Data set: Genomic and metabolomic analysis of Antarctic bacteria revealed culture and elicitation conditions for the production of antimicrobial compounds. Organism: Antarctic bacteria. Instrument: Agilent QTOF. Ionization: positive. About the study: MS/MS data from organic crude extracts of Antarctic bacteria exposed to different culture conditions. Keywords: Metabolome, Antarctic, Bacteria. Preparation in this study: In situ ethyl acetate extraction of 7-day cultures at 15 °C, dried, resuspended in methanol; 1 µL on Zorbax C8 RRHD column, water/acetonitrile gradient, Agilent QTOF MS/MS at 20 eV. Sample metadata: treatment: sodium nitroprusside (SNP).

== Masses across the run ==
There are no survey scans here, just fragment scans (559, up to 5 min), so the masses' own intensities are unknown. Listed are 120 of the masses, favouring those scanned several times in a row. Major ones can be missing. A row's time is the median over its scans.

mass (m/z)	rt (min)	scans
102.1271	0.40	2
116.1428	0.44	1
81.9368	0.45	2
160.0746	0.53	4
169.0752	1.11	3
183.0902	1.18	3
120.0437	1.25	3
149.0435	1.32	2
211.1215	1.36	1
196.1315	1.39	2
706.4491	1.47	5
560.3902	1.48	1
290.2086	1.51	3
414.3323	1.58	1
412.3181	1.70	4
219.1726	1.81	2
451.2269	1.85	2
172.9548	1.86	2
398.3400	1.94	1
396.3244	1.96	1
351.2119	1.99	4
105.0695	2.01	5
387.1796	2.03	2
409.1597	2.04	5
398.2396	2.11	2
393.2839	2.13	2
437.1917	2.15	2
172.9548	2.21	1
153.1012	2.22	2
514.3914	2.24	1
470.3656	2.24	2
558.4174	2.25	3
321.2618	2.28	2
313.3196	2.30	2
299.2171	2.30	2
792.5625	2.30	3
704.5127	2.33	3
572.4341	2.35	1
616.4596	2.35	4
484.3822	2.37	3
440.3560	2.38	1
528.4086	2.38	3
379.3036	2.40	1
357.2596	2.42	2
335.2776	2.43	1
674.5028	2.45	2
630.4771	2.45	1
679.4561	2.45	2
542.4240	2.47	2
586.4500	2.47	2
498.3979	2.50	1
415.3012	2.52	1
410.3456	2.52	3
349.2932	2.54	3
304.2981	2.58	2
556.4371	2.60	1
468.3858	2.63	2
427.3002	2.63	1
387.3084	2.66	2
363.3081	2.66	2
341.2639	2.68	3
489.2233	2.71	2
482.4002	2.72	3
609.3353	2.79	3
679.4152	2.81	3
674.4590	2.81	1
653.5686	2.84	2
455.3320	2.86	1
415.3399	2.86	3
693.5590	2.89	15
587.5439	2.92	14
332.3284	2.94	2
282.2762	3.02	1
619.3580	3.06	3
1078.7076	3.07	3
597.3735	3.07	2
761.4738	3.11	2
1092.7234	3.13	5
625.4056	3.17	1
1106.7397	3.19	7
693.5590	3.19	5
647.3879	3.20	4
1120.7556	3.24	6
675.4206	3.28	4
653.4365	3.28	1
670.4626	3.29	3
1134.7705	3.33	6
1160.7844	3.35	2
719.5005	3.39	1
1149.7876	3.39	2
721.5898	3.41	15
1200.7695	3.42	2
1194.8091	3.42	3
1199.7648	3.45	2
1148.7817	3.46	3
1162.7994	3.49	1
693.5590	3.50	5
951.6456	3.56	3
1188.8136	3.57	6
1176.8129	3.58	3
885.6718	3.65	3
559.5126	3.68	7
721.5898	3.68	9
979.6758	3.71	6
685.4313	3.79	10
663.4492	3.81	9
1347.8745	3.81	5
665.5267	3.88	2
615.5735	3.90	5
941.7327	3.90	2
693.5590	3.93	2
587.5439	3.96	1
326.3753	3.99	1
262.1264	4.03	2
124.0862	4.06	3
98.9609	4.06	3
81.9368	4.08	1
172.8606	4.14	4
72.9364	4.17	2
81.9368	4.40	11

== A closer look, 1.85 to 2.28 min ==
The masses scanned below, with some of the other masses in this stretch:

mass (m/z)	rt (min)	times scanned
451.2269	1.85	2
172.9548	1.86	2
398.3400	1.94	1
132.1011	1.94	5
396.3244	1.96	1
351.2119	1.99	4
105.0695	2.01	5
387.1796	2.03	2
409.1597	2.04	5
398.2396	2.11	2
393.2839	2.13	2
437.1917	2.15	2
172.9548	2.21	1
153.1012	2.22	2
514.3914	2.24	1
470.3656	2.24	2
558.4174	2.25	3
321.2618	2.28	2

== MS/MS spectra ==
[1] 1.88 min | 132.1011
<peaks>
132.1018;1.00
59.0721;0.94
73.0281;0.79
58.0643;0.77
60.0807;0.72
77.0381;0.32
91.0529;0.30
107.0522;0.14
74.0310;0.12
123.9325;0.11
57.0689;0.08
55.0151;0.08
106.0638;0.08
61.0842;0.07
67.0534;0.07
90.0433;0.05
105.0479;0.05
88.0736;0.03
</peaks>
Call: Ion C6H14NO2+, likely [M+H]+ of C6H13NO2; structure open. Confidence 0.87.
Ranked candidates for C6H13NO2 [M+H]+:
Beta-alanine betaine, C[N+](C)(C)CCC(=O)[O-] 0.54
none of these 0.46
Assigned peaks:
132.1018 precursor
73.0281 C3H5O2+ (loss of C3H9N)
67.0534 C5H7+
60.0807 C3H10N+ (loss of C3H4O2)
58.0643 C3H8N+ (loss of C3H6O2)
57.0689 C4H9+ (loss of C2H5NO2)

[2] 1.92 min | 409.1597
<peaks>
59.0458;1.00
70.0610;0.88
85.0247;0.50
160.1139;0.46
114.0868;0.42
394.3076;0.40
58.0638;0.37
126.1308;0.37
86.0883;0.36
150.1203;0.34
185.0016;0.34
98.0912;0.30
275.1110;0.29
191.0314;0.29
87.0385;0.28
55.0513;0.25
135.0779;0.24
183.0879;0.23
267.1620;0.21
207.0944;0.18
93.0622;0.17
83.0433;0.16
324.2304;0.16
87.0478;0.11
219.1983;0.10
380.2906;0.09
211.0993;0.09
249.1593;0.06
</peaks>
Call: Best ion formula, uncertain: C22H26NaO6+. A better scan would help confirm this. Some main peaks are unassigned, so the spectrum may be mixed.

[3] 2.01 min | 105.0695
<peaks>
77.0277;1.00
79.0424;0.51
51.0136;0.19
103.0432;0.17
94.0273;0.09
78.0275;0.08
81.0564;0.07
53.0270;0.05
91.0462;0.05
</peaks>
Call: Best ion formula, uncertain: C8H9+. A better scan would help confirm this. Some main peaks are unassigned, so the spectrum may be mixed.

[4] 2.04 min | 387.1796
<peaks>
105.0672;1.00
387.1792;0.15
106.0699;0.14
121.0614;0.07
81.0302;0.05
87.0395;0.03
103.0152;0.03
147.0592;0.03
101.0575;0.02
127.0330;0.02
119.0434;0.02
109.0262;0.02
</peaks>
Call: Best ion formula, uncertain: C22H27O6+. A better scan would help confirm this. Some main peaks are unassigned, so the spectrum may be mixed.

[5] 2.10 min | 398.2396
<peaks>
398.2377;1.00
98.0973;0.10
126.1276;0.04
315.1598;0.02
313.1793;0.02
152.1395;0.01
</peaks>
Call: Tentatively CC(C)(C)C(=O)Nc1cc(NC(=O)C(C)(C)C)cc(NC(=O)C(C)(C)C)c1 (C21H33N3O3, [M+Na]+). This ion alone may not settle the call. Confidence 0.70.
Assigned peaks:
398.2377 precursor
152.1395 C8H19NNa+
126.1276 C8H16N+
98.0973 C6H12N+

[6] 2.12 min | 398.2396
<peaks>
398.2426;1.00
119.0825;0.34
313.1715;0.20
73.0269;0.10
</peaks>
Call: [M+Na]+ of C21H33N3O3; a weak lead is CC(C)(C)C(=O)Nc1cc(NC(=O)C(C)(C)C)cc(NC(=O)C(C)(C)C)c1 or something close to it. This ion alone may not settle the call. Confidence 0.50.

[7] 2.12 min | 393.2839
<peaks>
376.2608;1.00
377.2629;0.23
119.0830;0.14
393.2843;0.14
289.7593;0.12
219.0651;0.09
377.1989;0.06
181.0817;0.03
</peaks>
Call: Comes out with scan 5, and together they fit one molecule, C21H33N3O3, as [M+Na]+ there and [M+NH4]+ here. That would make the ion C21H37N4O3+.
Assigned peaks:
393.2843 precursor
376.2608 C21H34N3O3+ (loss of NH3)

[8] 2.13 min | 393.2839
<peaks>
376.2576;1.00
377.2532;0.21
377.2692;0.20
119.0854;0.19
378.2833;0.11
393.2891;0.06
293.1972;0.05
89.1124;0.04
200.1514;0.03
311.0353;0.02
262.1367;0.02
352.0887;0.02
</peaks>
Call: Appears at about the same time as scan 5, and together they fit one molecule, C21H33N3O3, as [M+Na]+ there and [M+NH4]+ here. Tentatively CC(C)(C)C(=O)Nc1cc(NC(=O)C(C)(C)C)cc(NC(=O)C(C)(C)C)c1 (C21H33N3O3, [M+NH4]+). Confidence 0.61. Likely class: Benzene and substituted derivatives. A better scan would help confirm this.
Ranked candidates for C21H33N3O3 [M+NH4]+:
CC(C)(C)C(=O)Nc1cc(NC(=O)C(C)(C)C)cc(NC(=O)C(C)(C)C)c1 0.61
N-[3,5-bis(2-methylbutanoylamino)phenyl]-2-methylbutanamide, CCC(C)C(=O)Nc1cc(NC(=O)C(C)CC)cc(NC(=O)C(C)CC)c1 0.04
none of these 0.35
Assigned peaks:
393.2891 precursor
377.2532 C20H33N4O3+ (loss of CH4)
376.2576 C21H34N3O3+ (loss of NH3)
293.1972 C15H25N4O2+ (loss of C6H12O)
119.0854 C9H11+

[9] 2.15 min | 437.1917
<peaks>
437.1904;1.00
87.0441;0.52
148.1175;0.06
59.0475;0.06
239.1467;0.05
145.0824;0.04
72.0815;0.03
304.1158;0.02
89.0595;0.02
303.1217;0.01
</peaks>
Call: Ion C24H30NaO6+, likely [M+Na]+ of C24H30O6; structure open. This ion alone may not settle the call. Confidence 0.70.
Assigned peaks:
437.1904 precursor
239.1467 C10H23O6+ (loss of C14H7Na)
87.0441 C4H7O2+
59.0475 C3H7O+

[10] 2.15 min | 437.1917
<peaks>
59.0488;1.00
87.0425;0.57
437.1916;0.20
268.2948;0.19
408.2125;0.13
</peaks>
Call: Ion C24H30NaO6+, likely [M+Na]+ of C24H30O6; structure open. This ion alone may not settle the call. Confidence 0.70.
Assigned peaks:
437.1916 precursor
87.0425 C4H7O2+
59.0488 C3H7O+

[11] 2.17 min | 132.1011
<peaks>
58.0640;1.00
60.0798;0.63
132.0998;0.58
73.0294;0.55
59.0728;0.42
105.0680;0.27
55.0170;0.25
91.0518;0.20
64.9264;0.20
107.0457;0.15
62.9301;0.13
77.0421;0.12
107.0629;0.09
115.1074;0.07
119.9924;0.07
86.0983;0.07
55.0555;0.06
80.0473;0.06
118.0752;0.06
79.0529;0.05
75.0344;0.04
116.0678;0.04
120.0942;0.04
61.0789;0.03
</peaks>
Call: Tentative formulas, best first: C6H14NO2+ 0.67. If right, neutral C6H13NO2, [M+H]+. If C6H14NO2+: assigned product ions: 79.0529 C6H7+, 73.0294 C3H5O2+, 60.0798 C3H10N+, 58.0640 C3H8N+, 55.0555 C4H7+, 55.0170 C3H3O+.

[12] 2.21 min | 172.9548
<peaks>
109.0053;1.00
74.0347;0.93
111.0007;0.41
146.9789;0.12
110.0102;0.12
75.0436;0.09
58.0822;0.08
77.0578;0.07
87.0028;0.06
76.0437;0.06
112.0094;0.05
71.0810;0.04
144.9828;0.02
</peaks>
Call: Reads as inorganic or metal-containing ion. A better scan would help confirm this. Confidence 0.78.

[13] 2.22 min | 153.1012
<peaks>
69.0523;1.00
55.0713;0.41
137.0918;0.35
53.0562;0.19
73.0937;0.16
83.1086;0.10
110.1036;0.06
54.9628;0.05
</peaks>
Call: Best ion formula, uncertain: C8H13N2O+. A better scan would help confirm this. Some main peaks are unassigned, so the spectrum may be mixed.

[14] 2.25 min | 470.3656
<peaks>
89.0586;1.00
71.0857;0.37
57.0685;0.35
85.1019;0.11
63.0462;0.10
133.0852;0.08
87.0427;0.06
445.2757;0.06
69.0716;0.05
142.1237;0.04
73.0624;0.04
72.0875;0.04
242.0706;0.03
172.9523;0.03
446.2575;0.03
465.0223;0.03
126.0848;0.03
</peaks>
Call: [M+NH4]+ of C23H48O8; a weak lead is CCCCCCCCCOCCOCCOCCOCCOCCOCCOCCO or something close to it. Confidence 0.52.
Ranked candidates for C23H48O8 [M+NH4]+:
CCCCCCCCCOCCOCCOCCOCCOCCOCCOCCO 0.41
CCC(C)CCCCCOCCOCCOCCOCCOCCOCCOCCO (in silico) 0.03
CC(C)CCCCCCOCCOCCOCCOCCOCCOCCOCCO (in silico) 0.03
none of these 0.53
Assigned peaks:
133.0852 C6H13O3+
89.0586 C4H9O2+
87.0427 C4H7O2+
85.1019 C6H13+
71.0857 C5H11+
57.0685 C4H9+

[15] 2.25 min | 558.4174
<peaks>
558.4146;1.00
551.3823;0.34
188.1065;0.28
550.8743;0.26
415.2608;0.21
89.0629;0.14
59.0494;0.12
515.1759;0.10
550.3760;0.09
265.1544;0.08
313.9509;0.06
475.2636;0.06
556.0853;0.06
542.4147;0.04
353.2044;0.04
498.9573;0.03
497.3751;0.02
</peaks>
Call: Best ion formula, uncertain: C27H60NO10+. A better scan would help confirm this.

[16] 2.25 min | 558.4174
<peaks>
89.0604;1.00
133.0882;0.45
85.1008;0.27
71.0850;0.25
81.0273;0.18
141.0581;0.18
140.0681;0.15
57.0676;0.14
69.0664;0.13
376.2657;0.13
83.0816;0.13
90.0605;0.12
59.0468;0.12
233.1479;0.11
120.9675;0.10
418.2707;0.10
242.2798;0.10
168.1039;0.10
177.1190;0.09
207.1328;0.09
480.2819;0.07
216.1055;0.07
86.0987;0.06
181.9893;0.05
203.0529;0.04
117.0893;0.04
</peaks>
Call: Best ion formula, uncertain: C27H60NO10+. Confidence 0.75.
Assigned peaks:
89.0604 C4H9O2+
85.1008 C6H13+
71.0850 C5H11+

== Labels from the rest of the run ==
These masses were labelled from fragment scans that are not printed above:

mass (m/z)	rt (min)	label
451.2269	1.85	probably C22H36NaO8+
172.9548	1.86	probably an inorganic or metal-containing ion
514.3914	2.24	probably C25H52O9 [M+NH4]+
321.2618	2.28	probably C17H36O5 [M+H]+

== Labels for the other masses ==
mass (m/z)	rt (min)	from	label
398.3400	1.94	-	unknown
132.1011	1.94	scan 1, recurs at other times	probably C6H13NO2 [M+H]+ (perhaps background, or a peak's tail)
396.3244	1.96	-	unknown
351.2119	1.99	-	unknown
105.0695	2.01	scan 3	tentatively C8H9+ (the spectrum may be mixed)
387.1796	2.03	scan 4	tentatively C22H27O6+ (the spectrum may be mixed)
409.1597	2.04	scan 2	tentatively C22H26NaO6+ (the spectrum may be mixed)
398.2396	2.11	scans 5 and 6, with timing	probably [M+Na]+ of the molecule that gives 393.2839 (C21H33N3O3), usually a lab contaminant
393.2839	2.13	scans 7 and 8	tentatively CC(C)(C)C(=O)Nc1cc(NC(=O)C(C)(C)C)cc(NC(=O)C(C)(C)C)c1, C21H33N3O3 [M+NH4]+, usually a lab contaminant
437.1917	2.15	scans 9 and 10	probably C24H30O6 [M+Na]+
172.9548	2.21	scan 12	probably an inorganic or metal-containing ion
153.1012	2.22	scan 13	tentatively C8H13N2O+ (the spectrum may be mixed)
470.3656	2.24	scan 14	tentatively CCCCCCCCCOCCOCCOCCOCCOCCOCCOCCO or an isomer, C23H48O8 [M+NH4]+, usually a lab contaminant
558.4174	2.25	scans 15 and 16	tentatively C27H60NO10+

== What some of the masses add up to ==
- At 2.13 min, 2 masses probably come from one molecule, tentatively CC(C)(C)C(=O)Nc1cc(NC(=O)C(C)(C)C)cc(NC(=O)C(C)(C)C)c1 (C21H33N3O3), usually a lab contaminant: 393.2839 [M+NH4]+ and 398.2396 [M+Na]+.